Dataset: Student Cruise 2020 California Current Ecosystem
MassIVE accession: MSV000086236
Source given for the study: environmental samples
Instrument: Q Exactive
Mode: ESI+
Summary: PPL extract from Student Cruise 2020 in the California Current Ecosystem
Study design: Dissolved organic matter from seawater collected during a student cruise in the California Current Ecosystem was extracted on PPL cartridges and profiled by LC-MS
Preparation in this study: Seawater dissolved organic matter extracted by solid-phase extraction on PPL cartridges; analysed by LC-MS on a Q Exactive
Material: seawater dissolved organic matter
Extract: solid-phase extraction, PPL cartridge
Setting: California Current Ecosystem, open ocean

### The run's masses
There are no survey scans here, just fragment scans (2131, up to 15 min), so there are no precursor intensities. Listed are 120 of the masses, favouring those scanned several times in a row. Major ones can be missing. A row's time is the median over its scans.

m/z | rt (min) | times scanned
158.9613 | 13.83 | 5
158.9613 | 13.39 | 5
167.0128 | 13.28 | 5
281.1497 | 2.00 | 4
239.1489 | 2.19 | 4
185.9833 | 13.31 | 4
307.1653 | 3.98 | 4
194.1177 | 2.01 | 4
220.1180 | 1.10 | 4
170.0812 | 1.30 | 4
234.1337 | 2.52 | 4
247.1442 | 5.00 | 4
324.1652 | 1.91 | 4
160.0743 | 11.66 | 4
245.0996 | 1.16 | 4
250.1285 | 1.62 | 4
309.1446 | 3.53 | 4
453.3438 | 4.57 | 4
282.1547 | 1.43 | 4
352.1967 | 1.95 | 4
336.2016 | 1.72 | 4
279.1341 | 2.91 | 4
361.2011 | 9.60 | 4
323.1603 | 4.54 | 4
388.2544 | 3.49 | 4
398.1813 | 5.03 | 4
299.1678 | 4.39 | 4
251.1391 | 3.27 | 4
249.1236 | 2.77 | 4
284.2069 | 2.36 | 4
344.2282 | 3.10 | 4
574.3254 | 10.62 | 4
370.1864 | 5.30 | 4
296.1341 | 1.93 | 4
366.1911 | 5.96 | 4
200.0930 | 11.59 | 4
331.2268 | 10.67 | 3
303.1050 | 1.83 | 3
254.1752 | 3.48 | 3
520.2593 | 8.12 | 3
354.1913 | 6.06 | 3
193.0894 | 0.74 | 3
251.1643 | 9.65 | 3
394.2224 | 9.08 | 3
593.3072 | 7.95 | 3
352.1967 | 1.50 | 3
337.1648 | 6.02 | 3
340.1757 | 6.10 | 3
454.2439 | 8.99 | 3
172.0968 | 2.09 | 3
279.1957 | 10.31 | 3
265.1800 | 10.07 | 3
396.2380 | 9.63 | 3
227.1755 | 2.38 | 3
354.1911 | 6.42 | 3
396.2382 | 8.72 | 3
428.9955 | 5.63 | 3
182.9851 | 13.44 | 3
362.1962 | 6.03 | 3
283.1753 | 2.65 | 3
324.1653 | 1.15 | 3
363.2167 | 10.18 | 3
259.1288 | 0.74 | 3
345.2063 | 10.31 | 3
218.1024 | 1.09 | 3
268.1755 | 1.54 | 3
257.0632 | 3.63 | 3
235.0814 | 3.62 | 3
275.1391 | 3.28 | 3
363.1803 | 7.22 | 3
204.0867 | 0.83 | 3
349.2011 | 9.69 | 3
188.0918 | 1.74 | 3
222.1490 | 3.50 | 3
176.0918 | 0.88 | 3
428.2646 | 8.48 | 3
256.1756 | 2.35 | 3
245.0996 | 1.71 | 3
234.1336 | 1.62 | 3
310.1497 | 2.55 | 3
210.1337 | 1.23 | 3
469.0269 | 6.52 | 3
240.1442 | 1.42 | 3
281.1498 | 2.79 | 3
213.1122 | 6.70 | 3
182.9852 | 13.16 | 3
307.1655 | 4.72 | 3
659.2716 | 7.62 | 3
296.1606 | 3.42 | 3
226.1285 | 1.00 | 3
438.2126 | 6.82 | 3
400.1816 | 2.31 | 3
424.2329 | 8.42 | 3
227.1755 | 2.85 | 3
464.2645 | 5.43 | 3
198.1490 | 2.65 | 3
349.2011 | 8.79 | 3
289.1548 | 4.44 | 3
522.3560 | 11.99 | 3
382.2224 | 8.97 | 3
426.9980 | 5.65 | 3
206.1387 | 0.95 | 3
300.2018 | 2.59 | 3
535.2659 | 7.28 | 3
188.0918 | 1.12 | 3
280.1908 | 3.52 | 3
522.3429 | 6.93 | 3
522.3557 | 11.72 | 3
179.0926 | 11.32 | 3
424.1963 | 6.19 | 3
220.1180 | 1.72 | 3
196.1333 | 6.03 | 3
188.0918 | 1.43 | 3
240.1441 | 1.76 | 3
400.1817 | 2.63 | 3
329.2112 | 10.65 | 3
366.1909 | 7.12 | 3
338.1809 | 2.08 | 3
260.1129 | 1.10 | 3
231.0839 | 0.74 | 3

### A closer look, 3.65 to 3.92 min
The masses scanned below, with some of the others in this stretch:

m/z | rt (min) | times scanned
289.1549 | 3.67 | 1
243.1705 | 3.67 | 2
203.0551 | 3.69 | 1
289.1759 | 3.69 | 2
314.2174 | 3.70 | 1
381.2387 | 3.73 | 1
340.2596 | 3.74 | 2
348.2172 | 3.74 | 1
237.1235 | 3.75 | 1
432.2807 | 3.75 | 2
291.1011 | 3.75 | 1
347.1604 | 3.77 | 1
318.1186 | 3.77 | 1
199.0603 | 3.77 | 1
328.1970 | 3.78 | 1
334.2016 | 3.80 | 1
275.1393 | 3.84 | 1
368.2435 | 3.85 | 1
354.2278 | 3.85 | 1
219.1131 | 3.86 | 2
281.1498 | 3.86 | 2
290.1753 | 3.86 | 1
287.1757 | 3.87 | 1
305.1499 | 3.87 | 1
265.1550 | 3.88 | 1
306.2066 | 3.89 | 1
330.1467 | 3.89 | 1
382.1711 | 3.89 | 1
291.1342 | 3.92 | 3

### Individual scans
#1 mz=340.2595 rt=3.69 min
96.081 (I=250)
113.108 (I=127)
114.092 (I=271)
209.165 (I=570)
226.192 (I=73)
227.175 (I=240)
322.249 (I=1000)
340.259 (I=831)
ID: Composition C18H34N3O3+; not identified further.
Fragment ions:
96.081 C6H10N+
113.108 C6H13N2+
114.092 C6H12NO+
209.165 C12H21N2O+ loss of C6H13NO2
226.192 C12H24N3O+ loss of C6H10O2
227.175 C12H23N2O2+ loss of C6H11NO
340.259 C18H34N3O3+ (precursor)

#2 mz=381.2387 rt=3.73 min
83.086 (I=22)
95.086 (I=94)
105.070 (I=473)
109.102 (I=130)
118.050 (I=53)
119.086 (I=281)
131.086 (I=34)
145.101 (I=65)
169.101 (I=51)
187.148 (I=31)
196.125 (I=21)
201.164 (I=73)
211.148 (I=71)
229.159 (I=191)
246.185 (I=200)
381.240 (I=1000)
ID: Formula C20H32N2O5 ([M+H]+), rings plus double bonds: 6. No structure assigned.
Fragment ions:
83.086 C6H11+
95.086 C7H11+
105.070 C8H9+
109.102 C8H13+
118.050 C4H8NO3+
119.086 C9H11+
131.086 C10H11+
169.101 C13H13+
187.148 C14H19+ loss of C6H14N2O5
201.164 C15H21+ loss of C5H12N2O5
229.159 C16H21O+ loss of C4H12N2O4
246.185 C16H24NO+ loss of C4H9NO4
381.240 C20H33N2O5+ (precursor)

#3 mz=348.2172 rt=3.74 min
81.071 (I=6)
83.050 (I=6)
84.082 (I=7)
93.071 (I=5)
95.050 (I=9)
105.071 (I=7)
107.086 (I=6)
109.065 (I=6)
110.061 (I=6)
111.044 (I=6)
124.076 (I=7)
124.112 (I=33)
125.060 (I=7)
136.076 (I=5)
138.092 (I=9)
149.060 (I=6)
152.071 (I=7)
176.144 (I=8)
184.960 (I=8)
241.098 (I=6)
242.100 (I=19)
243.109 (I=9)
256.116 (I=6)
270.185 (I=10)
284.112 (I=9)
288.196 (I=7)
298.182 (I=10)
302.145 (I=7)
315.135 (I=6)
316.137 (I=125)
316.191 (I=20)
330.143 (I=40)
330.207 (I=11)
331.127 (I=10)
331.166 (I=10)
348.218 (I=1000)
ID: Tentative composition C20H30NO4+. This scan alone may not settle the call.

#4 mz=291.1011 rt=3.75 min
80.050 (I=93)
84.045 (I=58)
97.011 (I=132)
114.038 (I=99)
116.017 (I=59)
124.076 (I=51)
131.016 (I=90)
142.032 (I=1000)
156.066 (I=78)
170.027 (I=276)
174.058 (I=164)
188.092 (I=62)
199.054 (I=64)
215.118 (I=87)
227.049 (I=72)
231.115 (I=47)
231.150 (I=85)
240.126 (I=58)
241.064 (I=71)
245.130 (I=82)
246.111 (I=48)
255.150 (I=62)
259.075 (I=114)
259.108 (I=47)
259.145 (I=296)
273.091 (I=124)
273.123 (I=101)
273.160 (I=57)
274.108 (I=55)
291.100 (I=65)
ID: Composition C11H19N2O5S+; not identified further.
Fragment ions:
80.050 C5H6N+
84.045 C4H6NO+
97.011 C5H5S+ loss of C6H14N2O5
114.038 C5H8NS+ loss of C6H11NO5
116.017 C4H6NOS+ loss of C7H13NO4
124.076 C7H10NO+ loss of C4H9NO4S
131.016 C5H7O2S+ loss of C6H12N2O3
142.032 C6H8NOS+ loss of C5H11NO4
156.066 C7H10NO3+ loss of C4H9NO2S
170.027 C7H8NO2S+ loss of C4H11NO3
174.058 C7H12NO2S+ loss of C4H7NO3
188.092 C8H14NO4+ loss of C3H5NOS
199.054 C8H11N2O2S+ loss of C3H8O3
227.049 C9H11N2O3S+
241.064 C10H13N2O3S+
259.075 C10H15N2O4S+ loss of CH4O
273.091 C11H17N2O4S+ loss of H2O
291.100 C11H19N2O5S+ (precursor)

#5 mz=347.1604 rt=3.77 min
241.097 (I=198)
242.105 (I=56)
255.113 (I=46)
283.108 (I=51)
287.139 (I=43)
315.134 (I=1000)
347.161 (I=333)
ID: Tentatively COc1cc(-c2nc3c(n2O)C(=O)CC(C)(C)C3)cc(OC)c1OC or a related isomer (C18H22N2O5, [M+H]+).
Fragment ions:
241.097 C14H13N2O2+ loss of C4H10O3
255.113 C15H15N2O2+ loss of C3H8O3
283.108 C16H15N2O3+
287.139 C16H19N2O3+ loss of C2H4O2
315.134 C17H19N2O4+ loss of CH4O
347.161 C18H23N2O5+ (precursor)

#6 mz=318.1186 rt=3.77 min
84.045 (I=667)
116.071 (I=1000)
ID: Tentative composition C13H20NO8+.
Fragment ions:
84.045 C4H6NO+
116.071 C5H10NO2+

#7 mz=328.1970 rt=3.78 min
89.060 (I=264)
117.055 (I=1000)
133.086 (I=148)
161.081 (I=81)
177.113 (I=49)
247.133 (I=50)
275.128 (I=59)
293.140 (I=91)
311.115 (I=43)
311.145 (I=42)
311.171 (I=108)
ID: Tentatively COC(=O)COCCOCCOCCOCCOCCO or a related isomer (C13H26O8, [M+NH4]+).
Fragment ions:
89.060 C4H9O2+
117.055 C5H9O3+
161.081 C7H13O4+
177.113 C8H17O4+ loss of C5H13NO4
311.171 C13H27O8+ loss of NH3
Structure candidates for C13H26O8 [M+NH4]+, most likely first:
0.24 COC(=O)COCCOCCOCCOCCOCCO
0.76 not listed

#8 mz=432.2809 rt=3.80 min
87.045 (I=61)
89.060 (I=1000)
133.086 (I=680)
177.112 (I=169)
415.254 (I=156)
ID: [M+NH4]+ of C18H38O10, probably Nonaethylene glycol, OCCOCCOCCOCCOCCOCCOCCOCCOCCO.
Fragment ions:
87.045 C4H7O2+
89.060 C4H9O2+ (piece *CCOCCO)
177.112 C8H17O4+ (piece *CCOCCOCCOCCO)
415.254 C18H39O10+ loss of NH3
Structure candidates for C18H38O10 [M+NH4]+, most likely first:
0.88 Nonaethylene glycol, OCCOCCOCCOCCOCCOCCOCCOCCOCCO
0.12 not listed

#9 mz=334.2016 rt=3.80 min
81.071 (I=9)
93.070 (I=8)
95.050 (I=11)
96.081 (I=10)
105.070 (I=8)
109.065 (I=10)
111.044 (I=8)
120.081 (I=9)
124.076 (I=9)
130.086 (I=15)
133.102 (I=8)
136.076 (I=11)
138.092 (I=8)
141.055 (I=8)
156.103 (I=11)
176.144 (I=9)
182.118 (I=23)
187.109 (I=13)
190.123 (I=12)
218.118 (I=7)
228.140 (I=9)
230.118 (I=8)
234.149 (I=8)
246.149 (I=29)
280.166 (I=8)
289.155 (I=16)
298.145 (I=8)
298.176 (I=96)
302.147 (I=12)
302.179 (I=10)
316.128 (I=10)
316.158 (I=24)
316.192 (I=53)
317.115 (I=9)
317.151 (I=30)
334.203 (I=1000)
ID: Tentative composition C19H28NO4+.

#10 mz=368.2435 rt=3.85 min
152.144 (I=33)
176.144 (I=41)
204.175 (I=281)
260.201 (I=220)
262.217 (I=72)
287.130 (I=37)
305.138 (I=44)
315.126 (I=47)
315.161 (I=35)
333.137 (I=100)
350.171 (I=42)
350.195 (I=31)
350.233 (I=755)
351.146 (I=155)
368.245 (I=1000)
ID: Ion C20H34NO5+, likely [M+H]+ of C20H33NO5; structure open.
Fragment ions:
152.144 C10H18N+
176.144 C12H18N+ loss of C8H16O5
204.175 C14H22N+ loss of C6H12O5
260.201 C17H26NO+ loss of C3H8O4
262.217 C17H28NO+ loss of C3H6O4
350.233 C20H32NO4+ loss of H2O
368.245 C20H34NO5+ (precursor)

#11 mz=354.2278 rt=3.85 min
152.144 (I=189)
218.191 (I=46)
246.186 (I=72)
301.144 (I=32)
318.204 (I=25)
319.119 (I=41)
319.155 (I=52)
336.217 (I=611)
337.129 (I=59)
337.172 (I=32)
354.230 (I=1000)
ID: Neutral losses: H2O to 336.217. Tentative formulas, best first: C19H32NO5+ 0.95. Top candidate: [M+H]+ of C19H31NO5. Under C19H32NO5+: fragment formulas: 336.217 C19H30NO4+, 246.186 C16H24NO+, 218.191 C15H24N+, 152.144 C10H18N+. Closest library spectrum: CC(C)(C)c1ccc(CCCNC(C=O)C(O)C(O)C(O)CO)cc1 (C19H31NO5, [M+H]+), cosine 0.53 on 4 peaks; too weak to name it.

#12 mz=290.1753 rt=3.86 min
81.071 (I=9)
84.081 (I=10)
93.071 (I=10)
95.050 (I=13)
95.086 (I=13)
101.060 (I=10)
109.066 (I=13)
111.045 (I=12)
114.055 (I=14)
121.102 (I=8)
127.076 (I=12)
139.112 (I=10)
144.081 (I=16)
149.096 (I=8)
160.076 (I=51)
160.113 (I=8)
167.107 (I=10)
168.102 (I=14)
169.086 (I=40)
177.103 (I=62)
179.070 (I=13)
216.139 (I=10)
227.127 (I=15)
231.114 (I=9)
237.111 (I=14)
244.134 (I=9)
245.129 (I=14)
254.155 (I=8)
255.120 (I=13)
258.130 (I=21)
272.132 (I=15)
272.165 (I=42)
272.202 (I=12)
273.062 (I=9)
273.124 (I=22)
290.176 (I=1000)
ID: Tentative composition C17H24NO3+.
Fragment ions:
81.071 C6H9+
84.081 C5H10N+
93.071 C7H9+ loss of C10H15NO3
95.050 C6H7O+ loss of C11H17NO2
95.086 C7H11+ loss of C10H13NO3
101.060 C5H9O2+ loss of C12H15NO
109.066 C7H9O+ loss of C10H15NO2
111.045 C6H7O2+ loss of C11H17NO
114.055 C5H8NO2+ loss of C12H16O
121.102 C9H13+ loss of C8H11NO3
127.076 C7H11O2+ loss of C10H13NO
139.112 C9H15O+ loss of C8H9NO2
144.081 C10H10N+ loss of C7H14O3
149.096 C10H13O+ loss of C7H11NO2
160.076 C10H10NO+ loss of C7H14O2
160.113 C11H14N+ loss of C6H10O3
167.107 C10H15O2+ loss of C7H9NO
168.102 C9H14NO2+ loss of C8H10O
169.086 C9H13O3+ loss of C8H11N
179.070 C10H11O3+ loss of C7H13N
216.139 C14H18NO+ loss of C3H6O2
244.134 C15H18NO2+ loss of C2H6O
254.155 C17H20NO+ loss of 2 H2O
272.165 C17H22NO2+ loss of H2O
290.176 C17H24NO3+ (precursor)

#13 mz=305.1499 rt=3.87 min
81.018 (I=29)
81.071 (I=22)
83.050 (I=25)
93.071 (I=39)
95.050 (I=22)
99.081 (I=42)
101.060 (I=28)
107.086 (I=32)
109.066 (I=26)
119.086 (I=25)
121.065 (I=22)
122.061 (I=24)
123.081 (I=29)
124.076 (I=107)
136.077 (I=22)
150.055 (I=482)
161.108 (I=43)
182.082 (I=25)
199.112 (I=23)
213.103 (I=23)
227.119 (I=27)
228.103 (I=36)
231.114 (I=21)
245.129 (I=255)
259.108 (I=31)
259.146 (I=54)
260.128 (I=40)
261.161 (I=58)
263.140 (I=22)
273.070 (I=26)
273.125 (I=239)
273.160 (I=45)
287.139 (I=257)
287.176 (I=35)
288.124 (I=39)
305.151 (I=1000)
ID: Ion C16H21N2O4+, likely [M+H]+ of C16H20N2O4; structure open.
Fragment ions:
81.071 C6H9+
83.050 C5H7O+
93.071 C7H9+
95.050 C6H7O+
99.081 C6H11O+
101.060 C5H9O2+
107.086 C8H11+ loss of C8H10N2O4
109.066 C7H9O+ loss of C9H12N2O3
119.086 C9H11+ loss of C7H10N2O4
121.065 C8H9O+ loss of C8H12N2O3
122.061 C7H8NO+ loss of C9H13NO3
123.081 C8H11O+ loss of C8H10N2O3
124.076 C7H10NO+ loss of C9H11NO3
136.077 C8H10NO+ loss of C8H11NO3
150.055 C8H8NO2+ loss of C8H13NO2
161.108 C10H13N2+ loss of C6H8O4
182.082 C9H12NO3+ loss of C7H9NO
199.112 C14H15O+ loss of C2H6N2O3
213.103 C13H13N2O+ loss of C3H8O3
227.119 C14H15N2O+ loss of C2H6O3
228.103 C14H14NO2+ loss of C2H7NO2
231.114 C13H15N2O2+ loss of C3H6O2
245.129 C14H17N2O2+ loss of C2H4O2
259.108 C14H15N2O3+ loss of C2H6O
261.161 C15H21N2O2+ loss of CO2
263.140 C14H19N2O3+ loss of C2H2O
273.125 C15H17N2O3+ loss of CH4O
288.124 C16H18NO4+ loss of NH3
305.151 C16H21N2O4+ (precursor)
Structure candidates for C16H20N2O4 [M+H]+, most likely first:
0.11 Tomaymycin, CC=C1CC2C(OC)Nc3cc(O)c(OC)cc3C(=O)N2C1
0.09 CCC1=C(C=C2NC(=O)C(CCC(=O)O)=C2C)NC(=O)C1C
0.05 CCC1C(=O)NC(C=C2NC(=O)C(CCC(=O)O)=C2C)=C1C
0.75 not listed

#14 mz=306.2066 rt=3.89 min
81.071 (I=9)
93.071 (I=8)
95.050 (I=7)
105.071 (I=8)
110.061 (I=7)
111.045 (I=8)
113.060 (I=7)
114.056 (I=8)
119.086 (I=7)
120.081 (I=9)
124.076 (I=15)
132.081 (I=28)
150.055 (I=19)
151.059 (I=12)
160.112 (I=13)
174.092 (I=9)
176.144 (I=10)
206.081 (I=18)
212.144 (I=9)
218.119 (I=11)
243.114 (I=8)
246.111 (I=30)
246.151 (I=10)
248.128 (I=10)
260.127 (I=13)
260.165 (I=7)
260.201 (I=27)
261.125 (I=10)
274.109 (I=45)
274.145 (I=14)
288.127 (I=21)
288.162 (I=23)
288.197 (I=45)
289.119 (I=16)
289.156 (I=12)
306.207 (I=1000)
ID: Composition C18H28NO3+; not identified further.
Fragment ions:
81.071 C6H9+
93.071 C7H9+
95.050 C6H7O+
105.071 C8H9+
110.061 C6H8NO+ loss of C12H20O2
111.045 C6H7O2+ loss of C12H21NO
113.060 C6H9O2+ loss of C12H19NO
114.056 C5H8NO2+ loss of C13H20O
119.086 C9H11+ loss of C9H17NO3
120.081 C8H10N+ loss of C10H18O3
124.076 C7H10NO+ loss of C11H18O2
132.081 C9H10N+ loss of C9H18O3
150.055 C8H8NO2+ loss of C10H20O
160.112 C11H14N+ loss of C7H14O3
174.092 C11H12NO+ loss of C7H16O2
176.144 C12H18N+ loss of C6H10O3
206.081 C11H12NO3+ loss of C7H16
212.144 C15H18N+
218.119 C13H16NO2+ loss of C5H12O
248.128 C14H18NO3+ loss of C4H10
260.165 C16H22NO2+ loss of C2H6O
260.201 C17H26NO+ loss of CH2O2
288.197 C18H26NO2+ loss of H2O
306.207 C18H28NO3+ (precursor)

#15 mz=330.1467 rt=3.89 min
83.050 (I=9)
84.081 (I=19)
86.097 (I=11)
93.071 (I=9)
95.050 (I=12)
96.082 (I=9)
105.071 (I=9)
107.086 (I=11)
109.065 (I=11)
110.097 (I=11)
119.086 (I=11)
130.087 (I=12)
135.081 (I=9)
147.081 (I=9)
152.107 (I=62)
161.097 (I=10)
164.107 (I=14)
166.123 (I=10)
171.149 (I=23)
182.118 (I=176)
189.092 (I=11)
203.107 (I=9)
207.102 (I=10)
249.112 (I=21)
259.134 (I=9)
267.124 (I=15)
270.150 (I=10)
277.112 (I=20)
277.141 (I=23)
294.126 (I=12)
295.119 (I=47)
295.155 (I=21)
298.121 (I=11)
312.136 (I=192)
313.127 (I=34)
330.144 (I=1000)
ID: Fragments with one fitting formula: 166.123 C10H16NO+, 164.107 C10H14NO+, 152.107 C9H14NO+, 130.087 C6H12NO2+, 119.086 C9H11+, 110.097 C7H12N+, 109.065 C7H9O+, 107.086 C8H11+, 95.050 C6H7O+, 86.097 C5H12N+, 84.081 C5H10N+. No confident formula. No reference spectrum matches.

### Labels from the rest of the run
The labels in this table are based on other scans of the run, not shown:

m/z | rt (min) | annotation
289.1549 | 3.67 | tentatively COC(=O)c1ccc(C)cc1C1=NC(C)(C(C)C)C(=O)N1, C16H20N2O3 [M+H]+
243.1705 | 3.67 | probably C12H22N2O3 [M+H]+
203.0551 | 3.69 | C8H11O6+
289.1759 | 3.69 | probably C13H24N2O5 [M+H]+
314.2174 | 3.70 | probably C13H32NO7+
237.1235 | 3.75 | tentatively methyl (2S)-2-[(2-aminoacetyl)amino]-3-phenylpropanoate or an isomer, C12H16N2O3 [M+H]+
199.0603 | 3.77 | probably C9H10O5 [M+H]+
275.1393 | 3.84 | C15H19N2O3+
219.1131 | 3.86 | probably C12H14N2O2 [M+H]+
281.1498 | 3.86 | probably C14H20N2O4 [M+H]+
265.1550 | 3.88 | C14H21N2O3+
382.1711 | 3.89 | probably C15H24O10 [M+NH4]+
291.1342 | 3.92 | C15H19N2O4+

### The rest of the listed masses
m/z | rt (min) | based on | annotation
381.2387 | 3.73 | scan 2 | probably C20H32N2O5 [M+H]+
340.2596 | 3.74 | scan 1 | C18H34N3O3+
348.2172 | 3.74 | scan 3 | tentatively C20H30NO4+
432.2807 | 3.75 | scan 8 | likely Nonaethylene glycol, C18H38O10 [M+NH4]+, usually a lab contaminant
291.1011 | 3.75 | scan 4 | C11H19N2O5S+
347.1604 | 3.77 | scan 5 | tentatively COc1cc(-c2nc3c(n2O)C(=O)CC(C)(C)C3)cc(OC)c1OC or an isomer, C18H22N2O5 [M+H]+
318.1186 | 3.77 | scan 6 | tentatively C13H20NO8+
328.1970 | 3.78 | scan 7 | tentatively COC(=O)COCCOCCOCCOCCOCCO or an isomer, C13H26O8 [M+NH4]+, usually a lab contaminant
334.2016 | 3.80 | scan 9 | tentatively C19H28NO4+
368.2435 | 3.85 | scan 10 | probably C20H33NO5 [M+H]+
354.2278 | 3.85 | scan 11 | not assigned
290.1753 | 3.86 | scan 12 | tentatively C17H24NO3+
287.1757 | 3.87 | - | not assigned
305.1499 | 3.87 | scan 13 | probably C16H20N2O4 [M+H]+
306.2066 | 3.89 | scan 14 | C18H28NO3+
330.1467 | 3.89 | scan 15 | not assigned